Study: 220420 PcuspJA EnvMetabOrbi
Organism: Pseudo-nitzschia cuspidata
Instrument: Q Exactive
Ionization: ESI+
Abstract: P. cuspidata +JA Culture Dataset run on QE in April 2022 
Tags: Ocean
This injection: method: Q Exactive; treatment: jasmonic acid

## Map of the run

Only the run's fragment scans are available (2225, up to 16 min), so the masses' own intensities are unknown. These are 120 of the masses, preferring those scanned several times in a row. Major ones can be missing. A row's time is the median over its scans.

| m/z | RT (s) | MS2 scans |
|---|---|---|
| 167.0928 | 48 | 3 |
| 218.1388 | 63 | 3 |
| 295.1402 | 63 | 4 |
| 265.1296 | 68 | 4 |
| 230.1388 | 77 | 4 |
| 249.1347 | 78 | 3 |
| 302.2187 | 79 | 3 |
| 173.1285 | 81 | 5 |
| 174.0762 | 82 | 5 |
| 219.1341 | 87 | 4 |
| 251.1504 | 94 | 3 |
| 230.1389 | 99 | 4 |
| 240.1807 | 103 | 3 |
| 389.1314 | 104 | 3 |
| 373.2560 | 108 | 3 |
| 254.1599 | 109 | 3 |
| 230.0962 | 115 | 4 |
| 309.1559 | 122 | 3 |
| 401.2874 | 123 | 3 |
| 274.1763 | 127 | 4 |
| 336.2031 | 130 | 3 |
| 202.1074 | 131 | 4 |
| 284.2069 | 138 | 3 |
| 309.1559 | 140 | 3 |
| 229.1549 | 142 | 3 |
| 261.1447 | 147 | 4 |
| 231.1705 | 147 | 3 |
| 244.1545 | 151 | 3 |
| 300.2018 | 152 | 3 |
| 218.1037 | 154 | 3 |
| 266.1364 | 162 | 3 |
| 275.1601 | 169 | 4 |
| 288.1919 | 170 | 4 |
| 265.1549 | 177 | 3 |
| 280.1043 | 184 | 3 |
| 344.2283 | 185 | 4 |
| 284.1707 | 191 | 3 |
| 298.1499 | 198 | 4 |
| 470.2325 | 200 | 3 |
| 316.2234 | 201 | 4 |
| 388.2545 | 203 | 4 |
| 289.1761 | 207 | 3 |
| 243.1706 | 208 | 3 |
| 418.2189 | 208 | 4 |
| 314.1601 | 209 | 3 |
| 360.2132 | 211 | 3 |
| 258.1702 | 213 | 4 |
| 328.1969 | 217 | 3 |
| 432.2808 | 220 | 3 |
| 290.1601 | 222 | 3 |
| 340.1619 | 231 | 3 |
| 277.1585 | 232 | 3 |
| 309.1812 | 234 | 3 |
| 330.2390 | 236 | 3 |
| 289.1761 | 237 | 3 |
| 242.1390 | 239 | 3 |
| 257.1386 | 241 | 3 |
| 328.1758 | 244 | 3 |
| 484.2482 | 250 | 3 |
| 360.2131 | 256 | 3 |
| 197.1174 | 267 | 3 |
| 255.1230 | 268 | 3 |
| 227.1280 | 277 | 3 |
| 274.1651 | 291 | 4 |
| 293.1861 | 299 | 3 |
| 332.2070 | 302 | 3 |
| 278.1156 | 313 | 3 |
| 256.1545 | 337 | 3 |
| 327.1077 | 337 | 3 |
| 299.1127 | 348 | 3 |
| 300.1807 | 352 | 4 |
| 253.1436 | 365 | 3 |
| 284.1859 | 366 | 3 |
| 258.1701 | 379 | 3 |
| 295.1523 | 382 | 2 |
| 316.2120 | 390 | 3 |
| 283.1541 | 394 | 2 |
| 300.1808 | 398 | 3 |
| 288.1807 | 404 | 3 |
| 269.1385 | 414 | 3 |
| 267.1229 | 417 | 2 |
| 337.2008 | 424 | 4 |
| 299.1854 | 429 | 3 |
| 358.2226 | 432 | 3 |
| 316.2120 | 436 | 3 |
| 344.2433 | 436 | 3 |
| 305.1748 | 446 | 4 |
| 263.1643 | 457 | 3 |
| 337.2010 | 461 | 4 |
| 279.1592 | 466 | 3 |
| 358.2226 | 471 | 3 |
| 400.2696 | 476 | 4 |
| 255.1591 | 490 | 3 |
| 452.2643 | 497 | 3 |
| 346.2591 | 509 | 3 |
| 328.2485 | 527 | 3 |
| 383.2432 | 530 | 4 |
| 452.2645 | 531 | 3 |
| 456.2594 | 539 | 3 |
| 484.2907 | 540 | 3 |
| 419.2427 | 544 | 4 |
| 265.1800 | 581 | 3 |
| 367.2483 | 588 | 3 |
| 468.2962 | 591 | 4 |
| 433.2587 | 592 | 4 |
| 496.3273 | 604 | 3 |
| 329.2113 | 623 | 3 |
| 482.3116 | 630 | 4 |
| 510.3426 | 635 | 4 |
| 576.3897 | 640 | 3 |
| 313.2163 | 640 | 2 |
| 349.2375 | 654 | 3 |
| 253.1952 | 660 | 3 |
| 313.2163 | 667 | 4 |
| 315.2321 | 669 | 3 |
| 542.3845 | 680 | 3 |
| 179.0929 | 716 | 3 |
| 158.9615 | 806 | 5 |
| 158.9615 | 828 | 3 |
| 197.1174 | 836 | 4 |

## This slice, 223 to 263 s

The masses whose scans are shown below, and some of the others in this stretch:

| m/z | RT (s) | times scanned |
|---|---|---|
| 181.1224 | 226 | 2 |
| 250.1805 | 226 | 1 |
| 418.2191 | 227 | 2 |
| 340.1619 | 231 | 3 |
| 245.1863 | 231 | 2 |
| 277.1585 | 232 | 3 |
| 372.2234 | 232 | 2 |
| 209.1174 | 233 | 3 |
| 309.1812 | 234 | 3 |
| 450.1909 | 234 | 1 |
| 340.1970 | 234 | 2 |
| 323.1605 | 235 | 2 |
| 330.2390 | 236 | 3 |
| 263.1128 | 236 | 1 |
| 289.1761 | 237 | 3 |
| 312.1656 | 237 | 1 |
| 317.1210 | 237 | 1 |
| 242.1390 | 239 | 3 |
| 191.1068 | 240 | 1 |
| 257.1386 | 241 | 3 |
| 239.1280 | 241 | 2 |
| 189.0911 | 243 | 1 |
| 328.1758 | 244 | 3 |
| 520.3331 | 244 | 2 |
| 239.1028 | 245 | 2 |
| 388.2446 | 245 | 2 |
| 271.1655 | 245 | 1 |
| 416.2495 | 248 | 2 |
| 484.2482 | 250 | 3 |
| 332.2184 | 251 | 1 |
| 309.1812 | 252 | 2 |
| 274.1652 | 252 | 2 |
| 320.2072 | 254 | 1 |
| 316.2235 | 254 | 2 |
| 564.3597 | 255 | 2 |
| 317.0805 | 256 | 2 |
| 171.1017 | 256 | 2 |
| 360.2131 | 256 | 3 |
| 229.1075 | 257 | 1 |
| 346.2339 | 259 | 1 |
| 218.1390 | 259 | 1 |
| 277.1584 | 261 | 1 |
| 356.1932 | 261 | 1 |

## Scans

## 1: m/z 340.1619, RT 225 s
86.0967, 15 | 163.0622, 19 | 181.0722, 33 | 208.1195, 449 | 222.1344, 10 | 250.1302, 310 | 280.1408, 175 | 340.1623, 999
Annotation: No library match. No confident formula. Neutral losses: C2H4O2 to 280.1408, C5H8O4 to 208.1195.

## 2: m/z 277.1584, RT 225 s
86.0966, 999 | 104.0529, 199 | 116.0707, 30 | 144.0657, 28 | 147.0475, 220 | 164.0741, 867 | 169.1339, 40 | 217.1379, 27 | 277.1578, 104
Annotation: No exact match. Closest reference: Leu-met, CSCCC(NC(=O)C(N)CC(C)C)C(=O)O ([M+H]+ 263.1424), shifted by +14.0157 (+CH2). Formula C12H24N2O3S, [M+H]+. Probably one more CH2 (methylated form or homolog); the site is not known. The formula is firmer than the structure.
Fragment ions:
  86.0966: C5H12N+ (loss of C7H13NO3S)
  104.0529: C4H10NS+ (loss of C8H15NO3)
  116.0707: C5H10NO2+ (loss of C7H15NOS)
  144.0657: C6H10NO3+ (loss of C6H15NS)
  147.0475: C6H11O2S+ (loss of C6H14N2O)
  164.0741: C6H14NO2S+ (loss of C6H11NO)
  169.1339: C9H17N2O+ (loss of C3H8O2S)
  277.1578: C12H25N2O3S+ precursor

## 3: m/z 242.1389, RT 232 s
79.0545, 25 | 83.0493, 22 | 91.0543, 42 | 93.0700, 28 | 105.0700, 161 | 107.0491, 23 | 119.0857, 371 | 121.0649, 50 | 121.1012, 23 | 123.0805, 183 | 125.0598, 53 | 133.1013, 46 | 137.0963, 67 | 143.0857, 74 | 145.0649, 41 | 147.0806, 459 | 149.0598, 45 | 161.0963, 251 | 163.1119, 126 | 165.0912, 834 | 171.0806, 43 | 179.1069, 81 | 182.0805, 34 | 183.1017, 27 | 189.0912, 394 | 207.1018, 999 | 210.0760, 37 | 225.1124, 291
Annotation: Ion C12H20NO4+, likely [M+NH4]+ of C12H16O4; structure open.
Fragment ions:
  91.0543: C7H7+ (loss of C5H13NO4)
  105.0700: C8H9+ (loss of C4H11NO4)
  119.0857: C9H11+ (loss of C3H9NO4)
  121.0649: C8H9O+ (loss of C4H11NO3)
  125.0598: C7H9O2+ (loss of C5H11NO2)
  137.0963: C9H13O+ (loss of C3H7NO3)
  143.0857: C11H11+
  145.0649: C10H9O+
  147.0806: C10H11O+
  149.0598: C9H9O2+
  161.0963: C11H13O+
  163.1119: C11H15O+ (loss of CH5NO3)
  165.0912: C10H13O2+ (loss of C2H7NO2)
  171.0806: C12H11O+
  179.1069: C11H15O2+ (loss of CH5NO2)
  189.0912: C12H13O2+ (loss of 2 H2O + NH3)
  207.1018: C12H15O3+ (loss of H2O + NH3)
  225.1124: C12H17O4+ (loss of NH3)

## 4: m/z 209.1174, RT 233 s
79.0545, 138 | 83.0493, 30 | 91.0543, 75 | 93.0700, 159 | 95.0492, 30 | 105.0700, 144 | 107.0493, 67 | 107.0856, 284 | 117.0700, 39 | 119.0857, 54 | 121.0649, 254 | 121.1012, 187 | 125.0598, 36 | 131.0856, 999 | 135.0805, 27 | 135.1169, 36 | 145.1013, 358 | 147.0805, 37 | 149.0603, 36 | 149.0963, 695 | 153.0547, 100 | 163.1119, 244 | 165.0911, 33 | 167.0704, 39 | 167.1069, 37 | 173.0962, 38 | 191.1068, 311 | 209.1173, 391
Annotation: [M+H-H2O]+ of C12H18O4; a weak lead is 12-hydroxyjasmonic acid, O=C(O)CC1CCC(=O)C1CC=CCCO or something close to it.
Ranked candidates for C12H18O4 [M+H-H2O]+:
  12-hydroxyjasmonic acid, O=C(O)CC1CCC(=O)C1CC=CCCO, p=6%
  4'-hydroxyjasmonic acid, CC(O)C=CCC1C(=O)CCC1CC(=O)O, p=6%
  something else, p=88%
Fragment ions:
  79.0545: C6H7+ (loss of C6H10O3)
  91.0543: C7H7+ (loss of C5H10O3)
  93.0700: C7H9+ (loss of C5H8O3)
  105.0700: C8H9+ (loss of C4H8O3)
  107.0493: C7H7O+ (loss of C5H10O2)
  107.0856: C8H11+ (loss of C4H6O3)
  119.0857: C9H11+ (loss of C3H6O3)
  121.0649: C8H9O+ (loss of C4H8O2)
  145.1013: C11H13+ (loss of CH2O2 + H2O)
  149.0963: C10H13O+ (loss of C2H4O2)
  153.0547: C8H9O3+ (loss of C4H8)
  163.1119: C11H15O+ (loss of CH2O2)
  191.1068: C12H15O2+ (loss of H2O)
  209.1173: C12H17O3+ precursor

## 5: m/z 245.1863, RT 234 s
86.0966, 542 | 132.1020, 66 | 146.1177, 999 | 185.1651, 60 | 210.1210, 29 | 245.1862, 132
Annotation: Ion C12H25N2O3+, likely [M+H]+ of C12H24N2O3; structure open. Likely class: Carboxylic acids and derivatives.
Ranked candidates for C12H24N2O3 [M+H]+:
  COC(=O)C(CC(C)C)NC(=O)C(N)C(C)C, p=12%
  something else, p=88%
Fragment ions:
  86.0966: C5H12N+ (loss of C7H13NO3)
  132.1020: C6H14NO2+ (loss of C6H11NO)
  146.1177: C7H16NO2+ (loss of C5H9NO)
  185.1651: C10H21N2O+ (loss of C2H4O2)
  245.1862: C12H25N2O3+ precursor

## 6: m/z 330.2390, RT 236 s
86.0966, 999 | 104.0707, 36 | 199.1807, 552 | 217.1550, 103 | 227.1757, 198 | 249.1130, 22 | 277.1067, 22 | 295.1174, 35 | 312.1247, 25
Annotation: Ion C16H32N3O4+, likely [M+H]+ of C16H31N3O4; structure open.
Fragment ions:
  86.0966: C5H12N+
  199.1807: C11H23N2O+ (loss of C5H9NO3)
  217.1550: C10H21N2O3+ (loss of C6H11NO)
  227.1757: C12H23N2O2+ (loss of C4H9NO2)

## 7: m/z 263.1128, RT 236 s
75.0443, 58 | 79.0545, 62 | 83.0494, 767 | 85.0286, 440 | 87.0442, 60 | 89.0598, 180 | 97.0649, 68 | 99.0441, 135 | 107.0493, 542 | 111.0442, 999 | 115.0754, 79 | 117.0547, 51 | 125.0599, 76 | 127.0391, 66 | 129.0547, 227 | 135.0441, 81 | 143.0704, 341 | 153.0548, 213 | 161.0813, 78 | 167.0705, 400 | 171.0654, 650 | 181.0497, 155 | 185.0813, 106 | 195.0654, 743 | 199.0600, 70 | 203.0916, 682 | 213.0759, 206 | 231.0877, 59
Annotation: Ion C11H19O7+, likely [M+H]+ of C11H18O7; structure open.
Fragment ions:
  75.0443: C3H7O2+ (loss of C8H12O5)
  79.0545: C6H7+ (loss of C5H12O7)
  83.0494: C5H7O+ (loss of C6H12O6)
  85.0286: C4H5O2+ (loss of C7H14O5)
  87.0442: C4H7O2+ (loss of C7H12O5)
  89.0598: C4H9O2+ (loss of C7H10O5)
  97.0649: C6H9O+ (loss of C5H10O6)
  99.0441: C5H7O2+ (loss of C6H12O5)
  107.0493: C7H7O+
  111.0442: C6H7O2+ (loss of C5H12O5)
  115.0754: C6H11O2+ (loss of C5H8O5)
  117.0547: C5H9O3+ (loss of C6H10O4)
  125.0599: C7H9O2+ (loss of C4H10O5)
  127.0391: C6H7O3+ (loss of C5H12O4)
  129.0547: C6H9O3+ (loss of C5H10O4)
  135.0441: C8H7O2+
  143.0704: C7H11O3+ (loss of C4H8O4)
  153.0548: C8H9O3+
  161.0813: C7H13O4+ (loss of C4H6O3)
  167.0705: C9H11O3+
  171.0654: C8H11O4+ (loss of C3H8O3)
  181.0497: C9H9O4+
  185.0813: C9H13O4+ (loss of C2H6O3)
  195.0654: C10H11O4+
  199.0600: C9H11O5+
  203.0916: C9H15O5+ (loss of C2H4O2)
  213.0759: C10H13O5+

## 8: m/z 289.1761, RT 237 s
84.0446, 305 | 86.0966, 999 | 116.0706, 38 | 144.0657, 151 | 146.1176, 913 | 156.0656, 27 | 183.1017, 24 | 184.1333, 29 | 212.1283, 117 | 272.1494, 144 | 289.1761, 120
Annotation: Ion C13H25N2O5+, likely [M+H]+ of C13H24N2O5; structure open. Likely class: Carboxylic acids and derivatives.
Ranked candidates for C13H24N2O5 [M+H]+:
  COC(=O)C(N)CCC(=O)NC(CC(C)C)C(=O)OC (in silico), p=13%
  something else, p=87%
Fragment ions:
  84.0446: C4H6NO+
  86.0966: C5H12N+
  144.0657: C6H10NO3+ (loss of C7H15NO2)
  146.1176: C7H16NO2+ (loss of C6H9NO3)
  212.1283: C11H18NO3+ (loss of C2H7NO2)
  272.1494: C13H22NO5+ (loss of NH3)
  289.1761: C13H25N2O5+ precursor

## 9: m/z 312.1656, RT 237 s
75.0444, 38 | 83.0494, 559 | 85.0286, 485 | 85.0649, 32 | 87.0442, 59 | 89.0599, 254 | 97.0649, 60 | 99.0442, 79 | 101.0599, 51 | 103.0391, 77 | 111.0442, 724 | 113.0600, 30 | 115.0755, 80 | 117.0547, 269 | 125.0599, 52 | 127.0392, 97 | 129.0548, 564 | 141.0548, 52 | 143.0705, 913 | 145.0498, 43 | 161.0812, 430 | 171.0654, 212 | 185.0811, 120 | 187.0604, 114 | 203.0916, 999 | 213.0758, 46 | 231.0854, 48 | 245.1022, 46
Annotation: Ion C12H26NO8+, likely [M+NH4]+ of C12H22O8; structure open.
Fragment ions:
  83.0494: C5H7O+
  85.0286: C4H5O2+
  87.0442: C4H7O2+
  89.0599: C4H9O2+
  97.0649: C6H9O+
  99.0442: C5H7O2+
  101.0599: C5H9O2+
  103.0391: C4H7O3+
  111.0442: C6H7O2+
  115.0755: C6H11O2+ (loss of C6H15NO6)
  117.0547: C5H9O3+ (loss of C7H17NO5)
  125.0599: C7H9O2+
  127.0392: C6H7O3+
  129.0548: C6H9O3+
  141.0548: C7H9O3+
  143.0705: C7H11O3+
  145.0498: C6H9O4+
  161.0812: C7H13O4+ (loss of C5H13NO4)
  171.0654: C8H11O4+
  185.0811: C9H13O4+
  203.0916: C9H15O5+
  213.0758: C10H13O5+
  245.1022: C11H17O6+

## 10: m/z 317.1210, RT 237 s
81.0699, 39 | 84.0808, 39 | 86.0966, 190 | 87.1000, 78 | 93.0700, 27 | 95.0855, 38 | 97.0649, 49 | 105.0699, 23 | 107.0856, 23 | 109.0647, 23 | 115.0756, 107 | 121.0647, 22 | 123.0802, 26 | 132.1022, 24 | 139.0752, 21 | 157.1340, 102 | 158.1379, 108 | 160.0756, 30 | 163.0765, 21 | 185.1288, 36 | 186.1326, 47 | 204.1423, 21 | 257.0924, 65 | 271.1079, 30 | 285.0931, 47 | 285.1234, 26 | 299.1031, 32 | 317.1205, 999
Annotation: Elutes with scan 9, and together they fit one molecule, C12H22O8, as [M+NH4]+ there and [M+Na]+ here. Without that clue: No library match. No confident formula. Small ions: 160.0756 C10H10NO+, 132.1022 C6H14NO2+, 121.0647 C8H9O+, 115.0756 C6H11O2+, 109.0647 C7H9O+, 107.0856 C8H11+, 105.0699 C8H9+, 97.0649 C6H9O+, 95.0855 C7H11+, 93.0700 C7H9+, 86.0966 C5H12N+, 84.0808 C5H10N+, 81.0699 C6H9+. Commonly read as 86.0966 (leucine or isoleucine immonium), 84.0808 (lysine or pipecolate immonium), though other structures fit.

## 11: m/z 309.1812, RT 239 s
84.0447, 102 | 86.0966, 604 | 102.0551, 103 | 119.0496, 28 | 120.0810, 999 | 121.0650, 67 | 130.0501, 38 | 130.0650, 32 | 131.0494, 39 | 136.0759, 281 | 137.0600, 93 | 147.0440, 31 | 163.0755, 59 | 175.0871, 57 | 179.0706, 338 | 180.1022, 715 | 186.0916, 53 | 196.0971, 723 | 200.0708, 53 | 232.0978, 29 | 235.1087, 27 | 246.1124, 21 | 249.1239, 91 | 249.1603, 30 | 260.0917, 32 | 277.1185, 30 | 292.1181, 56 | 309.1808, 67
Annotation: Ion C16H25N2O4+, likely [M+H]+ of C16H24N2O4; structure open. Likely class: Carboxylic acids and derivatives.
Fragment ions:
  84.0447: C4H6NO+
  86.0966: C5H12N+
  102.0551: C4H8NO2+
  120.0810: C8H10N+ (loss of C8H15NO4)
  121.0650: C8H9O+ (loss of C8H16N2O3)
  136.0759: C8H10NO+ (loss of C8H15NO3)
  137.0600: C8H9O2+ (loss of C8H16N2O2)
  163.0755: C10H11O2+ (loss of C6H14N2O2)
  175.0871: C10H11N2O+ (loss of C6H14O3)
  179.0706: C10H11O3+ (loss of C6H14N2O)
  180.1022: C10H14NO2+ (loss of C6H11NO2)
  196.0971: C10H14NO3+ (loss of C6H11NO)
  249.1239: C13H17N2O3+ (loss of C3H8O)
  309.1808: C16H25N2O4+ precursor

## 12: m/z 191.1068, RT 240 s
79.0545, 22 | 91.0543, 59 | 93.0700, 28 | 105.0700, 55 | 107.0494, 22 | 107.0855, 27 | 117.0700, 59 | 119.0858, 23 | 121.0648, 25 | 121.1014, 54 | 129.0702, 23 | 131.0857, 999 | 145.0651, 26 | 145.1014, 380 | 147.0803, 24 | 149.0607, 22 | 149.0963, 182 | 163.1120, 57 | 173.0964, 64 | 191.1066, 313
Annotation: Composition C12H15O2+; not identified further.
Fragment ions:
  91.0543: C7H7+ (loss of C5H8O2)
  105.0700: C8H9+ (loss of C4H6O2)
  117.0700: C9H9+ (loss of C3H6O2)
  145.1014: C11H13+ (loss of CH2O2)
  149.0963: C10H13O+ (loss of C2H2O)
  163.1120: C11H15O+ (loss of CO)
  173.0964: C12H13O+ (loss of H2O)
  191.1066: C12H15O2+ precursor

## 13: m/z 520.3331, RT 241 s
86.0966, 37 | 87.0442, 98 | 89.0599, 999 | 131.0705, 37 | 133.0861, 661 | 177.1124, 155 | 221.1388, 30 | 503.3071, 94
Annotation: Level 2: undecaethylene glycol | C22H46O12 | [M+NH4]+ | OCCOCCOCCOCCOCCOCCOCCOCCOCCOCCOCCO Isomers are not excluded. (Organic oxygen compounds > Organooxygen compounds).
Fragment ions:
  87.0442: C4H7O2+
  89.0599: C4H9O2+
  131.0705: C6H11O3+
  177.1124: C8H17O4+
  221.1388: C10H21O5+
  503.3071: C22H47O12+ (loss of NH3)

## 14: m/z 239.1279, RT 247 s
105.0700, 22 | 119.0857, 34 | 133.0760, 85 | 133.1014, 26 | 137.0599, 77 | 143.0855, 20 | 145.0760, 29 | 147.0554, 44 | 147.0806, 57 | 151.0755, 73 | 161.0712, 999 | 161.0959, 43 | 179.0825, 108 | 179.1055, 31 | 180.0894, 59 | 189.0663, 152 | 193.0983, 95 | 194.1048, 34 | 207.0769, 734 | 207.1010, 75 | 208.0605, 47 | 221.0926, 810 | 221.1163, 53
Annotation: Composition C13H19O4+; not identified further. This scan alone may not settle the call. Some main peaks are unassigned, so the spectrum may be mixed.

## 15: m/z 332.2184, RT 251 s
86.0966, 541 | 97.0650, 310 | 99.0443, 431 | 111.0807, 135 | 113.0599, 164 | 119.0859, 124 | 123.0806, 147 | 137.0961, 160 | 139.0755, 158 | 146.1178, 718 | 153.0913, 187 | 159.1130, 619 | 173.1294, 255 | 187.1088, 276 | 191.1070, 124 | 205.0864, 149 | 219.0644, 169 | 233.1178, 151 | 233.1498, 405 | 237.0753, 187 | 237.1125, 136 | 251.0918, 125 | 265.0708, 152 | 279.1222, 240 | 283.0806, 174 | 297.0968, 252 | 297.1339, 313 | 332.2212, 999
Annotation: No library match. Formula candidates: C15H30N3O5+ 0.17. Small ions: 159.1130 C7H15N2O2+, 153.0913 C9H13O2+, 146.1178 C7H16NO2+, 139.0755 C8H11O2+, 137.0961 C9H13O+, 119.0859 C9H11+, 113.0599 C6H9O2+, 111.0807 C7H11O+, 99.0443 C5H7O2+, 97.0650 C6H9O+, 86.0966 C5H12N+. Commonly read as 86.0966 (leucine or isoleucine immonium), though other structures fit.

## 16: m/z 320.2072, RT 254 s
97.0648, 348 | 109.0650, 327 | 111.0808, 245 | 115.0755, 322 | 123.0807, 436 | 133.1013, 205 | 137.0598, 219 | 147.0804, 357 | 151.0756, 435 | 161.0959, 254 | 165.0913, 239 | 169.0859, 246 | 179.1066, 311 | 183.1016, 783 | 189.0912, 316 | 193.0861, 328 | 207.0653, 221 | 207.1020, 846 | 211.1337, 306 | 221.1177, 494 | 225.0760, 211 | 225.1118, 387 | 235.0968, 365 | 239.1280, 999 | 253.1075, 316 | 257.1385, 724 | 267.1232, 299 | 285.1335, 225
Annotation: Best ion formula, uncertain: C15H30NO6+. This ion alone may not settle the call.
Fragment ions:
  97.0648: C6H9O+
  109.0650: C7H9O+
  111.0808: C7H11O+
  115.0755: C6H11O2+
  137.0598: C8H9O2+
  147.0804: C10H11O+
  151.0756: C9H11O2+
  161.0959: C11H13O+
  165.0913: C10H13O2+
  169.0859: C9H13O3+
  189.0912: C12H13O2+
  207.1020: C12H15O3+
  211.1337: C12H19O3+
  221.1177: C13H17O3+
  225.1118: C12H17O4+
  239.1280: C13H19O4+
  257.1385: C13H21O5+

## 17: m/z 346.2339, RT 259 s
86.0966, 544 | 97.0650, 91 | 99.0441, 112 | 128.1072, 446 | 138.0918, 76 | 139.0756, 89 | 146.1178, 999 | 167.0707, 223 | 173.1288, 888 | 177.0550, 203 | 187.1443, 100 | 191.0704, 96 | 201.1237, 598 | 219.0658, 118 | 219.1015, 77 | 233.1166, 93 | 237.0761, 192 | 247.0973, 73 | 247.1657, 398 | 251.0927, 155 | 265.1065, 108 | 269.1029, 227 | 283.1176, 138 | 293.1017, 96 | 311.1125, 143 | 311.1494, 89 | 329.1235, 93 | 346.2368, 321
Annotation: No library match. Formula candidates: C16H32N3O5+ 0.48. Small ions: 173.1288 C8H17N2O2+, 167.0707 C9H11O3+, 146.1178 C7H16NO2+, 139.0756 C8H11O2+, 138.0918 C8H12NO+, 128.1072 C7H14NO+, 99.0441 C5H7O2+, 97.0650 C6H9O+, 86.0966 C5H12N+. Commonly read as 86.0966 (leucine or isoleucine immonium), though other structures fit.

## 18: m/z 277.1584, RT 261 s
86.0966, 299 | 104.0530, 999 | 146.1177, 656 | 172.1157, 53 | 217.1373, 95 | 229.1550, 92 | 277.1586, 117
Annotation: Ion C12H25N2O3S+, likely [M+H]+ of C12H24N2O3S; structure open. Likely class: Carboxylic acids and derivatives.
Fragment ions:
  86.0966: C5H12N+ (loss of C7H13NO3S)
  104.0530: C4H10NS+ (loss of C8H15NO3)
  146.1177: C7H16NO2+ (loss of C5H9NOS)
  172.1157: C9H18NS+ (loss of C3H7NO3)
  217.1373: C10H21N2OS+ (loss of C2H4O2)
  229.1550: C11H21N2O3+ (loss of CH4S)
  277.1586: C12H25N2O3S+ precursor

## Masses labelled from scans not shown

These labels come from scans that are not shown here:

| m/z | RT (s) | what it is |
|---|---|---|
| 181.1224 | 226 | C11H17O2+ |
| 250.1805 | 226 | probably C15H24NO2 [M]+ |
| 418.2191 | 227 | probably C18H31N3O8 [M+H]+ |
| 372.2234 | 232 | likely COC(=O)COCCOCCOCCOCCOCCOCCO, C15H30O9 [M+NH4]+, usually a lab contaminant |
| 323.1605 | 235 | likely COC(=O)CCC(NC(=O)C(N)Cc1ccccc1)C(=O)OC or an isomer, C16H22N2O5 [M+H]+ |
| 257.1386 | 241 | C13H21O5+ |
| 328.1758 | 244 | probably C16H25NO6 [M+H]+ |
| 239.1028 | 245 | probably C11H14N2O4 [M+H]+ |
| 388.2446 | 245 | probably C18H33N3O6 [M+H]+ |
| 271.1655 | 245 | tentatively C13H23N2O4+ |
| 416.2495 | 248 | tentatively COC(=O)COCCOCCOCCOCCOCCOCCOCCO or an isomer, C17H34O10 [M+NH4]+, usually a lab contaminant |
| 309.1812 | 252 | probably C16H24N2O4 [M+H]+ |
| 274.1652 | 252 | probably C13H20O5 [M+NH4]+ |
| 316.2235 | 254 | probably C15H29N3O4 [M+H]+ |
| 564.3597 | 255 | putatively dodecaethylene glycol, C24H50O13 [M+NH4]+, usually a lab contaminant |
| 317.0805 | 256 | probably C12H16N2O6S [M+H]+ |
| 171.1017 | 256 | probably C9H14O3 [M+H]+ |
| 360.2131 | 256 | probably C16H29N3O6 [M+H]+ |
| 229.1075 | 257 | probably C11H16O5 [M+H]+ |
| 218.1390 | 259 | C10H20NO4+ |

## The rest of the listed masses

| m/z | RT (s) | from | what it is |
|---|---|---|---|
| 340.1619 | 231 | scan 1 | no label |
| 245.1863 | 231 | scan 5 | probably C12H24N2O3 [M+H]+ |
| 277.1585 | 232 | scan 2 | probably C12H24N2O3S [M+H]+ |
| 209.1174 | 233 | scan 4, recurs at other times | tentatively 12-hydroxyjasmonic acid or an isomer, C12H18O4 [M+H-H2O]+ (perhaps background, or a peak's tail) |
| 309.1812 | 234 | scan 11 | probably C16H24N2O4 [M+H]+ |
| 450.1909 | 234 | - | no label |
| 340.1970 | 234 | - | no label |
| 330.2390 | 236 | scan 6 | probably C16H31N3O4 [M+H]+ |
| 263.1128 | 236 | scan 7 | probably C11H18O7 [M+H]+ |
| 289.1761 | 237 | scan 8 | probably C13H24N2O5 [M+H]+ |
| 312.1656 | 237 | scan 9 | probably C12H22O8 [M+NH4]+ |
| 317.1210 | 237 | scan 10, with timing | probably [M+Na]+ of the molecule that gives 312.1656 (C12H22O8) |
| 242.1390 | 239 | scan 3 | probably C12H16O4 [M+NH4]+ |
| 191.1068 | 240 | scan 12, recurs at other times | C12H15O2+ (perhaps background, or a peak's tail) |
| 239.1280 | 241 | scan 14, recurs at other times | probably C13H19O4+ (the spectrum may be mixed) (perhaps background, or a peak's tail) |
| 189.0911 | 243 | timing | probably [M+H-2H2O]+ of the molecule that gives 242.1390 (C12H16O4) |
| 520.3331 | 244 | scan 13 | putatively undecaethylene glycol, C22H46O12 [M+NH4]+, usually a lab contaminant |
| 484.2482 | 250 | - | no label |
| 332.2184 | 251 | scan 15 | no label |
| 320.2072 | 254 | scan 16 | tentatively C15H30NO6+ |
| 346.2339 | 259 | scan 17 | no label |
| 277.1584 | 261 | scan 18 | probably C12H24N2O3S [M+H]+ |
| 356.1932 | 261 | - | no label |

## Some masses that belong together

- At 237 s, 2 masses probably come from one molecule, C12H22O8: 312.1656 [M+NH4]+ and 317.1210 [M+Na]+.
- At 239 s, 2 masses probably come from one molecule, C12H16O4: 242.1390 [M+NH4]+ and 189.0911 [M+H-2H2O]+.